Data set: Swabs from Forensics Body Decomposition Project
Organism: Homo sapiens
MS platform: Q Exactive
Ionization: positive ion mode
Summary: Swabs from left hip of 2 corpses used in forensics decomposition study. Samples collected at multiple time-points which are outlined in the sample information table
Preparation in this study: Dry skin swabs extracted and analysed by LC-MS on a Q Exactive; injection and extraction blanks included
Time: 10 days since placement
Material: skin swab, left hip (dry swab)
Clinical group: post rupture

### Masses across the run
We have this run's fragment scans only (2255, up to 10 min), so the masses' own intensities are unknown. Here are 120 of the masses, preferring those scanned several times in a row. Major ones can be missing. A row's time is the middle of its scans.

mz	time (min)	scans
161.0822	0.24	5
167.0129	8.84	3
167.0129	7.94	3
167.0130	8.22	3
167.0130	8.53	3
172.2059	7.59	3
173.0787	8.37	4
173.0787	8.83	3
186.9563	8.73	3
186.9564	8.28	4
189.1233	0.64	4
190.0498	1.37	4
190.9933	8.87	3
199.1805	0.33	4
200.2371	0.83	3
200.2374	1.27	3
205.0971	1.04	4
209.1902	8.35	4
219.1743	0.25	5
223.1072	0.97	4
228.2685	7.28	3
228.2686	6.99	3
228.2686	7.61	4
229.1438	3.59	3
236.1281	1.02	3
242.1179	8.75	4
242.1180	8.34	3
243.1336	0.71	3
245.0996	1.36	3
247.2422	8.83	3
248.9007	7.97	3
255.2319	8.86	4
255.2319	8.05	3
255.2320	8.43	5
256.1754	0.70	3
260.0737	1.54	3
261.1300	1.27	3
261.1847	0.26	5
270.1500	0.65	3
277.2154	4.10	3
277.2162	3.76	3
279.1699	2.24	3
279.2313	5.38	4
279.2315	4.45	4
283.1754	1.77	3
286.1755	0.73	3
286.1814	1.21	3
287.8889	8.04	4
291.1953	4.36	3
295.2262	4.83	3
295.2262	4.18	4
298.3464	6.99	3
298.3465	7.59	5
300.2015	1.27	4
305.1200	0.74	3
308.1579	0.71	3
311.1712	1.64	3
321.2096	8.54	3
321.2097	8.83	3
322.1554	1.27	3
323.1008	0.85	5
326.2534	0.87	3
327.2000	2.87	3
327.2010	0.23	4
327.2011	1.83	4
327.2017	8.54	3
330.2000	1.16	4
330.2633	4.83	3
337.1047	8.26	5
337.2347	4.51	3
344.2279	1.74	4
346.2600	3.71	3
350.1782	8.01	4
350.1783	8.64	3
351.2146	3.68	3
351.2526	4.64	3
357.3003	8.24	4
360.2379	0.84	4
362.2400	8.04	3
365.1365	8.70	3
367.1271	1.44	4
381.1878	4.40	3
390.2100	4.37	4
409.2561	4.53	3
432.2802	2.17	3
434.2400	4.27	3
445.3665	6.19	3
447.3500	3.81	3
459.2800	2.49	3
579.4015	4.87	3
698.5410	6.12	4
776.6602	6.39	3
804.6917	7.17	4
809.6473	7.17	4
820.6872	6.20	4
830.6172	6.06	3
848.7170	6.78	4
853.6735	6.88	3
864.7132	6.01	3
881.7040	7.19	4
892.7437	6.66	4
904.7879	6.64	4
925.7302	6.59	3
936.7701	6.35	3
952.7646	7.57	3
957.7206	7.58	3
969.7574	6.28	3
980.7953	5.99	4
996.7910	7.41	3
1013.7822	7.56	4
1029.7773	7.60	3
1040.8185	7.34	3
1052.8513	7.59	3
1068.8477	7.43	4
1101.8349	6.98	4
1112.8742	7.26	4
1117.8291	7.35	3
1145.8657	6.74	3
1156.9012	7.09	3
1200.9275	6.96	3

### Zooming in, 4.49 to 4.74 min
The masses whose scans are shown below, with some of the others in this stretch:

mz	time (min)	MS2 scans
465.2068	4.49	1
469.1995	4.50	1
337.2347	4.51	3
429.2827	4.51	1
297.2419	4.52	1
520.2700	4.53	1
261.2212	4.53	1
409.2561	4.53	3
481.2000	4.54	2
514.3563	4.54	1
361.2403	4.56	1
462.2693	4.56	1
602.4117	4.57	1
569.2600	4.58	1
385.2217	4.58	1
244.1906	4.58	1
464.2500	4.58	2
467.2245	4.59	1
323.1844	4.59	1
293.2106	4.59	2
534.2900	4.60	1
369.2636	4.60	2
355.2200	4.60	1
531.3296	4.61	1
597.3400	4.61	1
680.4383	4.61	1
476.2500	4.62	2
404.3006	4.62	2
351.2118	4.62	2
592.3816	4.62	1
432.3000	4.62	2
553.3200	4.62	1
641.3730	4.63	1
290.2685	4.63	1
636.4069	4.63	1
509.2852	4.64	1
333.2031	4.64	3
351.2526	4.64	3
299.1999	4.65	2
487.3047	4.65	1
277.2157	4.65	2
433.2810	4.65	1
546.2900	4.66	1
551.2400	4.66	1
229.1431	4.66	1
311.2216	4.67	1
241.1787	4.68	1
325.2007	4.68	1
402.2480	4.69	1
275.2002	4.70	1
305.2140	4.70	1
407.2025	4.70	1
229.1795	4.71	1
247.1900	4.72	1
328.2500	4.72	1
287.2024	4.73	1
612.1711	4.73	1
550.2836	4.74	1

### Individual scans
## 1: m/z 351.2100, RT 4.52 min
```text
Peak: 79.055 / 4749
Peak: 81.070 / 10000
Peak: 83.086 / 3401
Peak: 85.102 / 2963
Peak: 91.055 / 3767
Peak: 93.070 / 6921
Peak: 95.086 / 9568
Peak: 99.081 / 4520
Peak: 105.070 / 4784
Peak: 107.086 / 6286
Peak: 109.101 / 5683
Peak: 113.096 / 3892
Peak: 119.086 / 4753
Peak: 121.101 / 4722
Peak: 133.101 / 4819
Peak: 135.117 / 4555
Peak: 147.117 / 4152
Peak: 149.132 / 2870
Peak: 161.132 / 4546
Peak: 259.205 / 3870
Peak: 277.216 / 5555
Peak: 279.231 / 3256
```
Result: Low-mass fragments fit 161.132 C12H17+, 149.132 C11H17+, 147.117 C11H15+, 135.117 C10H15+, 121.101 C9H13+, 119.086 C9H11+, 109.101 C8H13+, 107.086 C8H11+, 105.070 C8H9+, 95.086 C7H11+, 93.070 C7H9+, 91.055 C7H7+, 85.102 C6H13+, 83.086 C6H11+, 81.070 C6H9+, 79.055 C6H7+.

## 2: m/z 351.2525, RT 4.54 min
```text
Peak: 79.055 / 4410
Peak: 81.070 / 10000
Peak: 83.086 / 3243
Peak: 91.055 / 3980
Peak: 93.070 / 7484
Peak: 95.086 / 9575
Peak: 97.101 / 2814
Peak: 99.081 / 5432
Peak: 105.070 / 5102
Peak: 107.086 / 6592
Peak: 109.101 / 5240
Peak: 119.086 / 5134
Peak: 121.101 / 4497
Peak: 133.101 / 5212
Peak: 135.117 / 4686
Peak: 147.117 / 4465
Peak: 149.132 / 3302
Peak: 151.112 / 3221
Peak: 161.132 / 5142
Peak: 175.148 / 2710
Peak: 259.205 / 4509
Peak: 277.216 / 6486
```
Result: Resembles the [M+H]+ spectrum of FA 18:3;O (m/z 295.2268); the precursor differs by +C3H4O. So [M+H]+ of C21H34O4. The link is tentative.
Fragment ions:
277.216 C18H29O2+
161.132 C12H17+
151.112 C10H15O+
149.132 C11H17+
147.117 C11H15+
135.117 C10H15+
121.101 C9H13+
119.086 C9H11+
109.101 C8H13+
107.086 C8H11+
105.070 C8H9+
99.081 C6H11O+
97.101 C7H13+
95.086 C7H11+
93.070 C7H9+
91.055 C7H7+
83.086 C6H11+
81.070 C6H9+
79.055 C6H7+

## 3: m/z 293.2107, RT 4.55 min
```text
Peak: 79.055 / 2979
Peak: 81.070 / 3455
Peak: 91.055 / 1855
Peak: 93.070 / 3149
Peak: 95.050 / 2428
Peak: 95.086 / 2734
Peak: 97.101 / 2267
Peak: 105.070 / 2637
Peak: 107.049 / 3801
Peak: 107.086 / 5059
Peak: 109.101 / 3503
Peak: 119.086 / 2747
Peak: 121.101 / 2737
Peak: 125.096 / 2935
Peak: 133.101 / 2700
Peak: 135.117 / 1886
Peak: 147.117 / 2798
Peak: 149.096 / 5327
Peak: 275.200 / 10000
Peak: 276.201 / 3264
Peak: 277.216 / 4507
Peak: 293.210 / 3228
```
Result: The ion is C18H29O3+. Class: Fatty Acyls.
Fragment ions:
293.210 C18H29O3+ (precursor)
275.200 C18H27O2+
149.096 C10H13O+
147.117 C11H15+
135.117 C10H15+
125.096 C8H13O+
121.101 C9H13+
119.086 C9H11+
109.101 C8H13+
107.086 C8H11+
107.049 C7H7O+
105.070 C8H9+
97.101 C7H13+
95.086 C7H11+
95.050 C6H7O+
93.070 C7H9+
91.055 C7H7+
81.070 C6H9+
79.055 C6H7+

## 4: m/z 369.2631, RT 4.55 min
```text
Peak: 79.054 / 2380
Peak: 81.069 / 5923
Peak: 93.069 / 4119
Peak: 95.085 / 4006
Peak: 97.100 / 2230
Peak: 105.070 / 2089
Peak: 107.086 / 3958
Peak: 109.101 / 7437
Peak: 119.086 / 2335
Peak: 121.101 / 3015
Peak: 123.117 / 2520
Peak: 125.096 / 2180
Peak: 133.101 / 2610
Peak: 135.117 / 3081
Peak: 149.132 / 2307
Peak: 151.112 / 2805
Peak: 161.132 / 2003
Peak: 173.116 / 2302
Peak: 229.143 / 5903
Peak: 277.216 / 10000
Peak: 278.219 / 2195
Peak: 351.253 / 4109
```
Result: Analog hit: MG 18:2 | [M+H]+ | delta +13.9793 | +O -H2. So [M+H]+ of C21H36O5. Treat the relationship as a lead only.
Fragment ions:
351.253 C21H35O4+
277.216 C18H29O2+
161.132 C12H17+
151.112 C10H15O+
149.132 C11H17+
135.117 C10H15+
125.096 C8H13O+
123.117 C9H15+
121.101 C9H13+
119.086 C9H11+
109.101 C8H13+
107.086 C8H11+
105.070 C8H9+
97.100 C7H13+
95.085 C7H11+
93.069 C7H9+
81.069 C6H9+
79.054 C6H7+

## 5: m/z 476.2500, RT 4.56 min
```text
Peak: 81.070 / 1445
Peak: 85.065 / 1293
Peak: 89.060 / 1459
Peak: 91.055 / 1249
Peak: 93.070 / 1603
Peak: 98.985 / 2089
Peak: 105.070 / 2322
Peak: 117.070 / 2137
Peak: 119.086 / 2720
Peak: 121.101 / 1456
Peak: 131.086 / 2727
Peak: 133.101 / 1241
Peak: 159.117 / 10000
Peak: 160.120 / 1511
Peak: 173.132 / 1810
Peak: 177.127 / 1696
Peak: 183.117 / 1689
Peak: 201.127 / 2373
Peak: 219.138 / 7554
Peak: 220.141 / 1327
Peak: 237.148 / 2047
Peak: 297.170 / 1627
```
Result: C22H38NO10+; most likely C22H34O10 as [M+NH4]+. No structure assigned.
Fragment ions:
297.170 C16H25O5+
237.148 C14H21O3+
219.138 C14H19O2+
201.127 C14H17O+
183.117 C14H15+
177.127 C12H17O+
173.132 C13H17+
159.117 C12H15+
131.086 C10H11+
121.101 C9H13+
119.086 C9H11+
117.070 C9H9+
105.070 C8H9+
93.070 C7H9+
91.055 C7H7+
89.060 C4H9O2+
85.065 C5H9O+
81.070 C6H9+

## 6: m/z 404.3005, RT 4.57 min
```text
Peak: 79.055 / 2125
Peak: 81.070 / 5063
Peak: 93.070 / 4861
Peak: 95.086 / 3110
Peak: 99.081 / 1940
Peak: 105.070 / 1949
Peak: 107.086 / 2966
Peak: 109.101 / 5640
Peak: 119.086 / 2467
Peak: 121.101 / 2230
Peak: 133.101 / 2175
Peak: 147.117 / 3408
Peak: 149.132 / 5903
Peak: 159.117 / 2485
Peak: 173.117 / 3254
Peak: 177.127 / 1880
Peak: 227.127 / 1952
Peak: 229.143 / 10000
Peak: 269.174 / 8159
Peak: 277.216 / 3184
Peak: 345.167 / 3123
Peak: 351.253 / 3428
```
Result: C21H42NO6+; most likely C21H38O6 as [M+NH4]+. No structure assigned.
Fragment ions:
351.253 C21H35O4+
277.216 C18H29O2+
229.143 C12H21O4+
177.127 C12H17O+
173.117 C9H17O3+
159.117 C12H15+
149.132 C11H17+
147.117 C11H15+
121.101 C9H13+
119.086 C9H11+
109.101 C8H13+
107.086 C8H11+
105.070 C8H9+
99.081 C6H11O+
95.086 C7H11+
93.070 C7H9+
81.070 C6H9+
79.055 C6H7+

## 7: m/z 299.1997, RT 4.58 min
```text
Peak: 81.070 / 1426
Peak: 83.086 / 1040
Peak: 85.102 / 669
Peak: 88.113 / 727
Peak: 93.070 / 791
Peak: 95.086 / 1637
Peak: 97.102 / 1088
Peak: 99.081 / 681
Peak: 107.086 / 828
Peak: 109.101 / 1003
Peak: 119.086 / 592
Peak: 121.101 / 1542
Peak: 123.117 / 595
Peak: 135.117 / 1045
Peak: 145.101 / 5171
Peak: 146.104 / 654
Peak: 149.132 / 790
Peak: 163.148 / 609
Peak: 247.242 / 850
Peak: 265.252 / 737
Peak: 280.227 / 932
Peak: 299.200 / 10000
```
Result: Ion formula probably C20H27O2+.
Fragment ions:
299.200 C20H27O2+ (precursor)
163.148 C12H19+
149.132 C11H17+
145.101 C11H13+
135.117 C10H15+
123.117 C9H15+
121.101 C9H13+
119.086 C9H11+
109.101 C8H13+
107.086 C8H11+
99.081 C6H11O+
97.102 C7H13+
95.086 C7H11+
93.070 C7H9+
85.102 C6H13+
83.086 C6H11+
81.070 C6H9+

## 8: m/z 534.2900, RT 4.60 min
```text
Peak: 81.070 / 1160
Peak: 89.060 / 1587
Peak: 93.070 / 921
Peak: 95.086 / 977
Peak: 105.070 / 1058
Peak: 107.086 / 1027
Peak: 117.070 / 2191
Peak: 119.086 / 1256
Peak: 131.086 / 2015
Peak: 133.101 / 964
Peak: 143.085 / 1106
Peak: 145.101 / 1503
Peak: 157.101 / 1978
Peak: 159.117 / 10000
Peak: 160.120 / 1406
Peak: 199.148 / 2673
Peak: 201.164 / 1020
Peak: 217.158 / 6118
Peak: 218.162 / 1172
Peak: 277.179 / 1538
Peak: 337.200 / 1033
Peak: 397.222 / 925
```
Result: C25H44NO11+; most likely C25H40O11 as [M+NH4]+. No structure assigned.
Fragment ions:
397.222 C21H33O7+
337.200 C19H29O5+
277.179 C17H25O3+
217.158 C15H21O+
201.164 C15H21+
199.148 C15H19+
159.117 C12H15+
157.101 C12H13+
145.101 C11H13+
143.085 C11H11+
131.086 C10H11+
119.086 C9H11+
117.070 C9H9+
107.086 C8H11+
105.070 C8H9+
95.086 C7H11+
93.070 C7H9+
89.060 C4H9O2+
81.070 C6H9+

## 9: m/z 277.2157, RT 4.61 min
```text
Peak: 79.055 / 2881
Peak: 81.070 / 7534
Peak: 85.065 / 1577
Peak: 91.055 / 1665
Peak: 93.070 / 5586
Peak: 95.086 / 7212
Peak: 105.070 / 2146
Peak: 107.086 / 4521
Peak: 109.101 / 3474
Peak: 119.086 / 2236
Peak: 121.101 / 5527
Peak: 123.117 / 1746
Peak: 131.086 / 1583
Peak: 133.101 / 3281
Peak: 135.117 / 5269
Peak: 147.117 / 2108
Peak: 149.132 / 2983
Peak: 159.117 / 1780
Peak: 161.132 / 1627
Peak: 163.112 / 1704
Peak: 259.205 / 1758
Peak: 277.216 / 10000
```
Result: The ion is C18H29O2+.
Fragment ions:
277.216 C18H29O2+ (precursor)
259.205 C18H27O+
163.112 C11H15O+
161.132 C12H17+
159.117 C12H15+
149.132 C11H17+
147.117 C11H15+
135.117 C10H15+
131.086 C10H11+
123.117 C9H15+
121.101 C9H13+
119.086 C9H11+
109.101 C8H13+
107.086 C8H11+
105.070 C8H9+
95.086 C7H11+
93.070 C7H9+
91.055 C7H7+
85.065 C5H9O+
81.070 C6H9+
79.055 C6H7+

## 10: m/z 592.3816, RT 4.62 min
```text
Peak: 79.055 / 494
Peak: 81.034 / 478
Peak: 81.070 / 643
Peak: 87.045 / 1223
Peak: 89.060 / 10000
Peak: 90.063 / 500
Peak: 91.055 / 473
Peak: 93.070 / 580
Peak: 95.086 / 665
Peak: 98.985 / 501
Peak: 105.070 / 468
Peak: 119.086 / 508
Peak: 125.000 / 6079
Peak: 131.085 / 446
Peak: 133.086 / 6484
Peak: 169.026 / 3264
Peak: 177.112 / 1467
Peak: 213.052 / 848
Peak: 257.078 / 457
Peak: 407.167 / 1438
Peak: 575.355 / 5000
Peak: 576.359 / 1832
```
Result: Losses from the precursor: NH3 to 575.355. Low-mass fragments fit 119.086 C9H11+, 95.086 C7H11+, 93.070 C7H9+, 89.060 C4H9O2+, 87.045 C4H7O2+, 81.070 C6H9+. Ranked ion formulas (unconfirmed): C31H55NNaO8+, score 0.39.

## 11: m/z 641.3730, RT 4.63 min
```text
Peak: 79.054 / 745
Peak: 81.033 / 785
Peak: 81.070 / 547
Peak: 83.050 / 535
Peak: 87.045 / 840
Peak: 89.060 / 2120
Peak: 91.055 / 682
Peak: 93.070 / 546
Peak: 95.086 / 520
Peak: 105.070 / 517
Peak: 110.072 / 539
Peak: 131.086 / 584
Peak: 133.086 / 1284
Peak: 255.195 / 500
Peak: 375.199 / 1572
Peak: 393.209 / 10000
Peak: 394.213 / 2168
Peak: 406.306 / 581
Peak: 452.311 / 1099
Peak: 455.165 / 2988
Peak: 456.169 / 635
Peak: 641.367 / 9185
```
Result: Low-mass fragments fit 131.086 C10H11+, 105.070 C8H9+, 95.086 C7H11+, 93.070 C7H9+, 91.055 C7H7+, 89.060 C4H9O2+, 87.045 C4H7O2+, 83.050 C5H7O+, 81.070 C6H9+, 79.054 C6H7+.

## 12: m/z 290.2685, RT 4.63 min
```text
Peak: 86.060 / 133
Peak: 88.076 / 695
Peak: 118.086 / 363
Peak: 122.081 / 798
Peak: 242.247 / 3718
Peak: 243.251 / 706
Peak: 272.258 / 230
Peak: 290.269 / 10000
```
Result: The ion is C16H36NO3+. Class: Organonitrogen compounds.
Fragment ions:
290.269 C16H36NO3+ (precursor)
272.258 C16H34NO2+
242.247 C15H32NO+
122.081 C4H12NO3+
118.086 C5H12NO2+
88.076 C4H10NO+

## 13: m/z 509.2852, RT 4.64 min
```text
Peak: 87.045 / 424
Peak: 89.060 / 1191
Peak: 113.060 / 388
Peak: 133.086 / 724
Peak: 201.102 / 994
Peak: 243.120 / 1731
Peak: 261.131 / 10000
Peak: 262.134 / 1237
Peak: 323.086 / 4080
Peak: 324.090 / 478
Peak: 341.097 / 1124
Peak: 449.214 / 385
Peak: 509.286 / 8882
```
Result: [M+Na]+ of C22H47O9P; a weak lead is CCCCCCCCCCCCOCCOCCOCCOCCOCCOP(=O)(O)O or something close to it. This ion alone may not settle the call.
Fragment ions:
509.286 C22H47NaO9P+ (precursor)
341.097 C10H23NaO9P+
323.086 C10H21NaO8P+
261.131 C10H22NaO6+
243.120 C10H20NaO5+
89.060 C4H9O2+
87.045 C4H7O2+

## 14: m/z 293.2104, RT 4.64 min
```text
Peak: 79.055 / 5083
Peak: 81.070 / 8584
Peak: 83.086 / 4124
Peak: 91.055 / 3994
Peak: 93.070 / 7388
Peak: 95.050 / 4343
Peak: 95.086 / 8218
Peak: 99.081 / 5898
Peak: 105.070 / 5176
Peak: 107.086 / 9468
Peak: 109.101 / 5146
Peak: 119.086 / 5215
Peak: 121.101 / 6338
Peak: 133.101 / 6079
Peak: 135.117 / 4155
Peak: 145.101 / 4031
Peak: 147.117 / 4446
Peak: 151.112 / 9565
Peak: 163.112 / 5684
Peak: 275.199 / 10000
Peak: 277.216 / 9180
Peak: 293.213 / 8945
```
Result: The ion is C18H29O3+.
Fragment ions:
293.213 C18H29O3+ (precursor)
275.199 C18H27O2+
163.112 C11H15O+
151.112 C10H15O+
147.117 C11H15+
145.101 C11H13+
135.117 C10H15+
121.101 C9H13+
119.086 C9H11+
109.101 C8H13+
107.086 C8H11+
105.070 C8H9+
99.081 C6H11O+
95.086 C7H11+
95.050 C6H7O+
93.070 C7H9+
91.055 C7H7+
83.086 C6H11+
81.070 C6H9+
79.055 C6H7+

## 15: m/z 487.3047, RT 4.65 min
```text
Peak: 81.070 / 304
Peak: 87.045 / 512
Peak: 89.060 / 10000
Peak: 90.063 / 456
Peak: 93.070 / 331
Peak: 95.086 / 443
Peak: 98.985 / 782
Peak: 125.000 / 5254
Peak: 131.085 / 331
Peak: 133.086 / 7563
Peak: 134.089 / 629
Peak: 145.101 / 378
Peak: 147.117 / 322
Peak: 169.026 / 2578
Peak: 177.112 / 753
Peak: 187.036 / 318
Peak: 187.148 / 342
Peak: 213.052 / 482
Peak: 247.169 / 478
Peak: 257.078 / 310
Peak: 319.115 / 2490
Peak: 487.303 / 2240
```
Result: Comes out with scan 13, and together they fit one molecule, C22H47O9P, as [M+Na]+ there and [M+H]+ here. [M+H]+ of C22H47O9P; a weak lead is CCCCCCCCCCCCOCCOCCOCCOCCOCCOP(=O)(O)O or something close to it. Class: Organic phosphoric acids and derivatives.
Fragment ions:
487.303 C22H48O9P+ (precursor)
319.115 C10H24O9P+
247.169 C16H23O2+
213.052 C6H14O6P+
177.112 C8H17O4+
169.026 C4H10O5P+
125.000 C2H6O4P+
98.985 H4O4P+
95.086 C7H11+
89.060 C4H9O2+
87.045 C4H7O2+

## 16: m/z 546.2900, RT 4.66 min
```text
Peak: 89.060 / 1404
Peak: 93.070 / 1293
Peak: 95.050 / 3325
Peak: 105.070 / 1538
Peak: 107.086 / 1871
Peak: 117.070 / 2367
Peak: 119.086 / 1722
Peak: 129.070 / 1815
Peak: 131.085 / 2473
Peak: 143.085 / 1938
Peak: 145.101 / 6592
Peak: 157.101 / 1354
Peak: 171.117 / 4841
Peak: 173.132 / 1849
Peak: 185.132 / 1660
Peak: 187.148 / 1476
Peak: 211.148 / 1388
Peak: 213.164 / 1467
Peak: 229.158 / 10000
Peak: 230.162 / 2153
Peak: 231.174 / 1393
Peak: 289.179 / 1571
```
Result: C26H44NO11+; most likely C26H40O11 as [M+NH4]+. No structure assigned.
Fragment ions:
289.179 C18H25O3+
231.174 C16H23O+
229.158 C16H21O+
213.164 C16H21+
211.148 C16H19+
187.148 C14H19+
185.132 C14H17+
173.132 C13H17+
171.117 C13H15+
157.101 C12H13+
145.101 C11H13+
143.085 C11H11+
131.085 C10H11+
129.070 C10H9+
119.086 C9H11+
117.070 C9H9+
107.086 C8H11+
105.070 C8H9+
95.050 C6H7O+
93.070 C7H9+
89.060 C4H9O2+

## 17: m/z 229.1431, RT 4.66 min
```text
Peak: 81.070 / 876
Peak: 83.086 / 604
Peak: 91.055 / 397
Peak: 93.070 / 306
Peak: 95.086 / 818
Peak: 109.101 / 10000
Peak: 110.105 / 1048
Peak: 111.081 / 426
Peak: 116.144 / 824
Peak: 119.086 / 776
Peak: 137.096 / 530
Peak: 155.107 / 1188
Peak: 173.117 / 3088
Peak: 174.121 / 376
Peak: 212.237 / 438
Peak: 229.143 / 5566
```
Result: C12H21O4+; most likely C12H20O4 as [M+H]+. No structure assigned.
Fragment ions:
229.143 C12H21O4+ (precursor)
173.117 C9H17O3+
155.107 C9H15O2+
137.096 C9H13O+
119.086 C9H11+
111.081 C7H11O+
109.101 C8H13+
95.086 C7H11+
83.086 C6H11+
81.070 C6H9+

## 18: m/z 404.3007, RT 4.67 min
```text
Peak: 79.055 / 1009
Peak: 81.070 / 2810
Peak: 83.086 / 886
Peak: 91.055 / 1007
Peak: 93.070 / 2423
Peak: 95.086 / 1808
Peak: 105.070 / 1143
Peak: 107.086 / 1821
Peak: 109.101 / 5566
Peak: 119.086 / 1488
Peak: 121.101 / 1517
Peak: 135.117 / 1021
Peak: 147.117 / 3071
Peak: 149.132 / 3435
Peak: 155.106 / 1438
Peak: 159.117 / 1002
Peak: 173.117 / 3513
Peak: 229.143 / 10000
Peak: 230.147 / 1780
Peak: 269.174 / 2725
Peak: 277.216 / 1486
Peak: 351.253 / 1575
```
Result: C21H42NO6+; most likely C21H38O6 as [M+NH4]+. No structure assigned.
Fragment ions:
351.253 C21H35O4+
277.216 C18H29O2+
229.143 C12H21O4+
173.117 C9H17O3+
159.117 C12H15+
155.106 C9H15O2+
149.132 C11H17+
147.117 C11H15+
135.117 C10H15+
121.101 C9H13+
119.086 C9H11+
109.101 C8H13+
107.086 C8H11+
105.070 C8H9+
95.086 C7H11+
93.070 C7H9+
91.055 C7H7+
83.086 C6H11+
81.070 C6H9+
79.055 C6H7+

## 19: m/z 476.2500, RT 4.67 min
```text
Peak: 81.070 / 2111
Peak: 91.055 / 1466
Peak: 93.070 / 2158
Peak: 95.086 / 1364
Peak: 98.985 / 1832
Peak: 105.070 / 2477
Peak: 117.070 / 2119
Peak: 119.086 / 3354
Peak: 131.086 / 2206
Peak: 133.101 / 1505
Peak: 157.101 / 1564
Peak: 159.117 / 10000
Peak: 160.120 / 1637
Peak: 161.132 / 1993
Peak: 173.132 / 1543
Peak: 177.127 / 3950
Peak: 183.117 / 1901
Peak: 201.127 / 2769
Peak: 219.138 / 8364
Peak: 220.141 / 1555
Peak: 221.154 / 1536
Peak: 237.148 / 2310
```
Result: C22H38NO10+; most likely C22H34O10 as [M+NH4]+. No structure assigned.
Fragment ions:
237.148 C14H21O3+
221.154 C14H21O2+
219.138 C14H19O2+
201.127 C14H17O+
183.117 C14H15+
177.127 C12H17O+
173.132 C13H17+
161.132 C12H17+
159.117 C12H15+
157.101 C12H13+
131.086 C10H11+
119.086 C9H11+
117.070 C9H9+
105.070 C8H9+
95.086 C7H11+
93.070 C7H9+
91.055 C7H7+
81.070 C6H9+

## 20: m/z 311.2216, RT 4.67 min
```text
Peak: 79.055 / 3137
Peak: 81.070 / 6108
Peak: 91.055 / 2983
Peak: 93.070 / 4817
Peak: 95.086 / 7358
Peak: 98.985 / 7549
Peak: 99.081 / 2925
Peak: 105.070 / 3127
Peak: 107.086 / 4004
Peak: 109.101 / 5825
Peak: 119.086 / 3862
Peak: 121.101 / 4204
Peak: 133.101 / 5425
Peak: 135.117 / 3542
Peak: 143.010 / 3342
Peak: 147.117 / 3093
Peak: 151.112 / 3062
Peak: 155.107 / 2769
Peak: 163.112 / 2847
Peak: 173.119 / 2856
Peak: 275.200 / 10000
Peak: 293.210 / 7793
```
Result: The ion is C18H31O4+. Class: Fatty Acyls.
Fragment ions:
293.210 C18H29O3+
275.200 C18H27O2+
163.112 C11H15O+
155.107 C9H15O2+
151.112 C10H15O+
147.117 C11H15+
135.117 C10H15+
121.101 C9H13+
119.086 C9H11+
109.101 C8H13+
107.086 C8H11+
105.070 C8H9+
99.081 C6H11O+
95.086 C7H11+
93.070 C7H9+
91.055 C7H7+
81.070 C6H9+
79.055 C6H7+

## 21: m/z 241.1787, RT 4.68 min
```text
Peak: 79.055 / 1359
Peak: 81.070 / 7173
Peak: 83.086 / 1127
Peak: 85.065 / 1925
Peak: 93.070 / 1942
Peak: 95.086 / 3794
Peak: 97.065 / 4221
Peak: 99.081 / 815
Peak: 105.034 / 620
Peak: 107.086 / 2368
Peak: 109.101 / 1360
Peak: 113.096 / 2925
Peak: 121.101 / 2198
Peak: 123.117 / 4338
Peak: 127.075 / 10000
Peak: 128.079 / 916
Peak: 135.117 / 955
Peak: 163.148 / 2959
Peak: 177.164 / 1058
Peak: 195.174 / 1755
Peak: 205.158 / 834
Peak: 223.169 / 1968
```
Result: The ion is C14H25O3+.
Fragment ions:
223.169 C14H23O2+
205.158 C14H21O+
195.174 C13H23O+
177.164 C13H21+
163.148 C12H19+
135.117 C10H15+
127.075 C7H11O2+
123.117 C9H15+
121.101 C9H13+
113.096 C7H13O+
109.101 C8H13+
107.086 C8H11+
105.034 C7H5O+
99.081 C6H11O+
97.065 C6H9O+
95.086 C7H11+
93.070 C7H9+
85.065 C5H9O+
83.086 C6H11+
81.070 C6H9+
79.055 C6H7+

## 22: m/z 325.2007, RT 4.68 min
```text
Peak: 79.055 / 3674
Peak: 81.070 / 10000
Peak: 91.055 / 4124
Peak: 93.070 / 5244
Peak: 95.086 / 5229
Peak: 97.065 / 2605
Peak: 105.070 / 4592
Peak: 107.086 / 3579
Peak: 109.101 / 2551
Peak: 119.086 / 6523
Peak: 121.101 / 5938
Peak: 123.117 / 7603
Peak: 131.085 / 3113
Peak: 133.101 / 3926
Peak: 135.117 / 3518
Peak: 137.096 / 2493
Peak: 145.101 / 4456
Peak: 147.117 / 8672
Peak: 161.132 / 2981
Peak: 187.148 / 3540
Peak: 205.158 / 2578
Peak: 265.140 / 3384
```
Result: The ion is C18H29O5+. This ion alone may not settle the call.
Fragment ions:
205.158 C14H21O+
187.148 C14H19+
161.132 C12H17+
147.117 C11H15+
145.101 C11H13+
137.096 C9H13O+
135.117 C10H15+
131.085 C10H11+
123.117 C9H15+
121.101 C9H13+
119.086 C9H11+
109.101 C8H13+
107.086 C8H11+
105.070 C8H9+
97.065 C6H9O+
95.086 C7H11+
93.070 C7H9+
91.055 C7H7+
81.070 C6H9+
79.055 C6H7+

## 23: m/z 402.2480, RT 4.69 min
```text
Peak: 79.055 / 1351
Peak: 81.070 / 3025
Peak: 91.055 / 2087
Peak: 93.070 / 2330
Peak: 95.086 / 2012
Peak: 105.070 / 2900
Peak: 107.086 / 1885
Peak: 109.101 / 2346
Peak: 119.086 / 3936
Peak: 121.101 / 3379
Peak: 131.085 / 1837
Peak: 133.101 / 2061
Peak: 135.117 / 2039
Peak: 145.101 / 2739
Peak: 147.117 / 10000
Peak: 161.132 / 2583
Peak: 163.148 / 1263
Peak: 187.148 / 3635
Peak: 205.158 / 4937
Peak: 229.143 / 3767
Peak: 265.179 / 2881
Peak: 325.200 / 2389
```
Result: C20H36NO7+; most likely C20H32O7 as [M+NH4]+. No structure assigned.
Fragment ions:
325.200 C18H29O5+
265.179 C16H25O3+
229.143 C12H21O4+
205.158 C14H21O+
187.148 C14H19+
163.148 C12H19+
161.132 C12H17+
147.117 C11H15+
145.101 C11H13+
135.117 C10H15+
131.085 C10H11+
121.101 C9H13+
119.086 C9H11+
109.101 C8H13+
107.086 C8H11+
105.070 C8H9+
95.086 C7H11+
93.070 C7H9+
91.055 C7H7+
81.070 C6H9+
79.055 C6H7+

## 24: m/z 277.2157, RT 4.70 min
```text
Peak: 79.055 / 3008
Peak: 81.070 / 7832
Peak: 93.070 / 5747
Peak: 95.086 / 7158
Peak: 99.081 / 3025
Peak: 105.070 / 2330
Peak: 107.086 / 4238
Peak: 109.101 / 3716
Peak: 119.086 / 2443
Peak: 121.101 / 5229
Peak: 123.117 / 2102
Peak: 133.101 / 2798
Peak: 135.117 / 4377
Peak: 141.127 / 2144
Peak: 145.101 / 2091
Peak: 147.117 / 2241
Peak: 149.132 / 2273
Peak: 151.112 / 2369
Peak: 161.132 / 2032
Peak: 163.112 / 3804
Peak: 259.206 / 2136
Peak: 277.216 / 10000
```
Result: The ion is C18H29O2+.
Fragment ions:
277.216 C18H29O2+ (precursor)
259.206 C18H27O+
163.112 C11H15O+
161.132 C12H17+
151.112 C10H15O+
149.132 C11H17+
147.117 C11H15+
145.101 C11H13+
141.127 C9H17O+
135.117 C10H15+
123.117 C9H15+
121.101 C9H13+
119.086 C9H11+
109.101 C8H13+
107.086 C8H11+
105.070 C8H9+
99.081 C6H11O+
95.086 C7H11+
93.070 C7H9+
81.070 C6H9+
79.055 C6H7+

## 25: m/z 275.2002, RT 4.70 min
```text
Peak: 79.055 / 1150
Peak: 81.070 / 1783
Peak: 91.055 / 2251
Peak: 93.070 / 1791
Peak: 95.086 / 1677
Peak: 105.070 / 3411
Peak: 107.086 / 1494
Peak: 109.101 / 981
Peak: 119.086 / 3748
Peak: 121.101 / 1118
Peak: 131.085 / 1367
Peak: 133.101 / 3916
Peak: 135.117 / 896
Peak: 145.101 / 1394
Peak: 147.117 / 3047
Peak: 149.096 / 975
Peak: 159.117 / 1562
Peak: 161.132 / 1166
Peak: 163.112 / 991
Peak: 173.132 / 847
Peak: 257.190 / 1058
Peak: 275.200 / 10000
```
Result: The ion is C18H27O2+. Class: Fatty Acyls. Possibly formed in the source.
Fragment ions:
275.200 C18H27O2+ (precursor)
257.190 C18H25O+
173.132 C13H17+
163.112 C11H15O+
161.132 C12H17+
159.117 C12H15+
149.096 C10H13O+
147.117 C11H15+
145.101 C11H13+
135.117 C10H15+
131.085 C10H11+
121.101 C9H13+
119.086 C9H11+
109.101 C8H13+
107.086 C8H11+
105.070 C8H9+
95.086 C7H11+
93.070 C7H9+
91.055 C7H7+
81.070 C6H9+
79.055 C6H7+

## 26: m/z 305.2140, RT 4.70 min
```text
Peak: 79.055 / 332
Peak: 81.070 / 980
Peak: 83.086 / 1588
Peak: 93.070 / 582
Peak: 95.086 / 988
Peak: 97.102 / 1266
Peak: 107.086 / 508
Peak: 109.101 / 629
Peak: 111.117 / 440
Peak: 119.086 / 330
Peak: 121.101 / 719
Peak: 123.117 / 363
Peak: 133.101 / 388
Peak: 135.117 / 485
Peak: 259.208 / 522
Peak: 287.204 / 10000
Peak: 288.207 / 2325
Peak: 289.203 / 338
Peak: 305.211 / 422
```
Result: C16H33O3S+; most likely C16H32O3S as [M+H]+. No structure assigned.
Fragment ions:
305.211 C16H33O3S+ (precursor)
287.204 C16H31O2S+
259.208 C15H31OS+
135.117 C10H15+
121.101 C9H13+
111.117 C8H15+
109.101 C8H13+
107.086 C8H11+
97.102 C7H13+
95.086 C7H11+
93.070 C7H9+
83.086 C6H11+
81.070 C6H9+

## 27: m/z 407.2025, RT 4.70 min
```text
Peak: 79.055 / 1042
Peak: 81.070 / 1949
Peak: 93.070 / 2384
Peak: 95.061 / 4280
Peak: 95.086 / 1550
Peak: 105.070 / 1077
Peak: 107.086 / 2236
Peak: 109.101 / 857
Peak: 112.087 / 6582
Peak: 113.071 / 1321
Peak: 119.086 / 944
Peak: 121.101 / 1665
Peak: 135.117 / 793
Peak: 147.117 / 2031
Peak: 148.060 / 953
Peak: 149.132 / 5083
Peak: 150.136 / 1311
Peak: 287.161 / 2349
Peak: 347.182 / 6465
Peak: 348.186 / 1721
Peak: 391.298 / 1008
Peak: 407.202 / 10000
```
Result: Comes out with scan 23, and together they fit one molecule, C20H32O7, as [M+NH4]+ there and [M+Na]+ here. That would make the ion C20H32NaO7+.
Fragment ions:
407.202 C20H32NaO7+ (precursor)
347.182 C18H28NaO5+
287.161 C16H24NaO3+
149.132 C11H17+
147.117 C11H15+
135.117 C10H15+
121.101 C9H13+
119.086 C9H11+
109.101 C8H13+
107.086 C8H11+
105.070 C8H9+
95.086 C7H11+
93.070 C7H9+
81.070 C6H9+
79.055 C6H7+

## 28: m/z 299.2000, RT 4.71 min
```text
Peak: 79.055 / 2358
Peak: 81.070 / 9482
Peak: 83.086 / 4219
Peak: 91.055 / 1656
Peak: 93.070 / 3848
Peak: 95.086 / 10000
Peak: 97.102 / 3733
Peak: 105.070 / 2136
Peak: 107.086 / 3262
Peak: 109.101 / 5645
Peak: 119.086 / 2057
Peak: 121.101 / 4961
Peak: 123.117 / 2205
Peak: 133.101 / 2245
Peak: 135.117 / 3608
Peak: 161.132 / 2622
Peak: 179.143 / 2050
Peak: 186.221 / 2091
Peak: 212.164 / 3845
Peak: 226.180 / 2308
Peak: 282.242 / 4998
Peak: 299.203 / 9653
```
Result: The ion is C20H27O2+.
Fragment ions:
299.203 C20H27O2+ (precursor)
179.143 C12H19O+
161.132 C12H17+
135.117 C10H15+
123.117 C9H15+
121.101 C9H13+
119.086 C9H11+
109.101 C8H13+
107.086 C8H11+
105.070 C8H9+
97.102 C7H13+
95.086 C7H11+
93.070 C7H9+
91.055 C7H7+
83.086 C6H11+
81.070 C6H9+
79.055 C6H7+

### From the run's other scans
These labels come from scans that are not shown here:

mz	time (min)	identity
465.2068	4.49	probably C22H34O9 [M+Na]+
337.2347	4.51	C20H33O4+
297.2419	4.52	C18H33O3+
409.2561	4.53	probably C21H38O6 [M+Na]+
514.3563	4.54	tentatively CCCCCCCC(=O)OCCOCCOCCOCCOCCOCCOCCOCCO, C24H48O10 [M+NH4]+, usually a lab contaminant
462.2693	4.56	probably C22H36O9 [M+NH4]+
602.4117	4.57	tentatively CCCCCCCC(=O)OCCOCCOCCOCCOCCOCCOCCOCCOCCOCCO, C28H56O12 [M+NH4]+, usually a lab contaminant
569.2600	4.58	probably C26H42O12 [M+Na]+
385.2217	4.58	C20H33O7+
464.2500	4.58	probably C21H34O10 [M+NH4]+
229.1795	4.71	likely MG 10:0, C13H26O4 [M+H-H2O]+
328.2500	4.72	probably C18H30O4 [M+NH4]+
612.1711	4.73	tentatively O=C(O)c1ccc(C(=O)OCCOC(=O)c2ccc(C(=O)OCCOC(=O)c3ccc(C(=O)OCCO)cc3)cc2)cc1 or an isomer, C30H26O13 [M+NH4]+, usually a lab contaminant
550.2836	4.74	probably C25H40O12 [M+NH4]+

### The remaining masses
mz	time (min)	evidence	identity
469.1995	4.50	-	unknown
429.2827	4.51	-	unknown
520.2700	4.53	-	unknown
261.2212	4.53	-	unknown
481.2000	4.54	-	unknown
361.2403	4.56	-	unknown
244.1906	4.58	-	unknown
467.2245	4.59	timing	probably [M+Na]+ of the molecule that gives 462.2693 (C22H36O9)
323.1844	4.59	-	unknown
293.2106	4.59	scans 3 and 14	C18H29O3+
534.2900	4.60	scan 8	probably C25H40O11 [M+NH4]+
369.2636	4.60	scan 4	probably C21H36O5 [M+H]+
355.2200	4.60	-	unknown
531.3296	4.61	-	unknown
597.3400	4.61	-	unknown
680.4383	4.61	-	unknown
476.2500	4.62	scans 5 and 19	probably C22H34O10 [M+NH4]+
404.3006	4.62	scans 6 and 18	probably C21H38O6 [M+NH4]+
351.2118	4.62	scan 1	unknown
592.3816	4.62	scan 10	unknown
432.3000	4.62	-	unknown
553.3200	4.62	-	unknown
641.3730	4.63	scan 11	unknown
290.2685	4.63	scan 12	C16H36NO3+
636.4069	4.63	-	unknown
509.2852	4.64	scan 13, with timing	probably [M+Na]+ of the molecule that gives 487.3047 (tentatively CCCCCCCCCCCCOCCOCCOCCOCCOCCOP(=O)(O)O or an isomer), usually a lab contaminant
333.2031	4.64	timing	probably [M+Na]+ of the molecule that gives 328.2500 (C18H30O4)
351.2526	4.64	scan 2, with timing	probably [M+H-H2O]+ of the molecule that gives 369.2636 (C21H36O5)
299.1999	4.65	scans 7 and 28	tentatively C20H27O2+
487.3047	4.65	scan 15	tentatively CCCCCCCCCCCCOCCOCCOCCOCCOCCOP(=O)(O)O or an isomer, C22H47O9P [M+H]+, usually a lab contaminant
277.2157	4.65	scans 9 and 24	C18H29O2+
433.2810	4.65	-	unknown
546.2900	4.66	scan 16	probably C26H40O11 [M+NH4]+
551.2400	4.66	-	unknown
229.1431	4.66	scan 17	probably C12H20O4 [M+H]+
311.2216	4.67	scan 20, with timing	probably [M+H]+ of the molecule that gives 328.2500 (C18H30O4)
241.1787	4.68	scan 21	C14H25O3+
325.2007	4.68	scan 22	probably C18H29O5+
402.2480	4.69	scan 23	probably C20H32O7 [M+NH4]+
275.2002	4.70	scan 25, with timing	probably [M+H-2H2O]+ of the molecule that gives 328.2500 (C18H30O4)
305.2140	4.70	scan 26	probably C16H32O3S [M+H]+
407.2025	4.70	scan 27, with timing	probably [M+Na]+ of the molecule that gives 402.2480 (C20H32O7)
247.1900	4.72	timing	probably [M+H]+ of the molecule that gives 229.1795 (likely MG 10:0)
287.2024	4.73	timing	probably [M+H-H2O]+ of the molecule that gives 305.2140 (C16H32O3S)

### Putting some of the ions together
- At 4.56 min, 2 masses probably come from one molecule, C22H36O9: 462.2693 [M+NH4]+ and 467.2245 [M+Na]+.
- At 4.60 min, 2 masses probably come from one molecule, C21H36O5: 369.2636 [M+H]+ and 351.2526 [M+H-H2O]+.
- At 4.65 min, 2 masses probably come from one molecule, tentatively CCCCCCCCCCCCOCCOCCOCCOCCOCCOP(=O)(O)O or an isomer (C22H47O9P), usually a lab contaminant: 487.3047 [M+H]+ and 509.2852 [M+Na]+.
- At 4.69 min, 2 masses probably come from one molecule, C20H32O7: 402.2480 [M+NH4]+ and 407.2025 [M+Na]+.
- At 4.70 min, 2 masses probably come from one molecule, C16H32O3S: 305.2140 [M+H]+ and 287.2024 [M+H-H2O]+.
- At 4.71 min, 2 masses probably come from one molecule, likely MG 10:0 (C13H26O4): 229.1795 [M+H-H2O]+ and 247.1900 [M+H]+.
- At 4.72 min, 4 masses probably come from one molecule, C18H30O4: 328.2500 [M+NH4]+, 311.2216 [M+H]+, 333.2031 [M+Na]+ and 275.2002 [M+H-2H2O]+.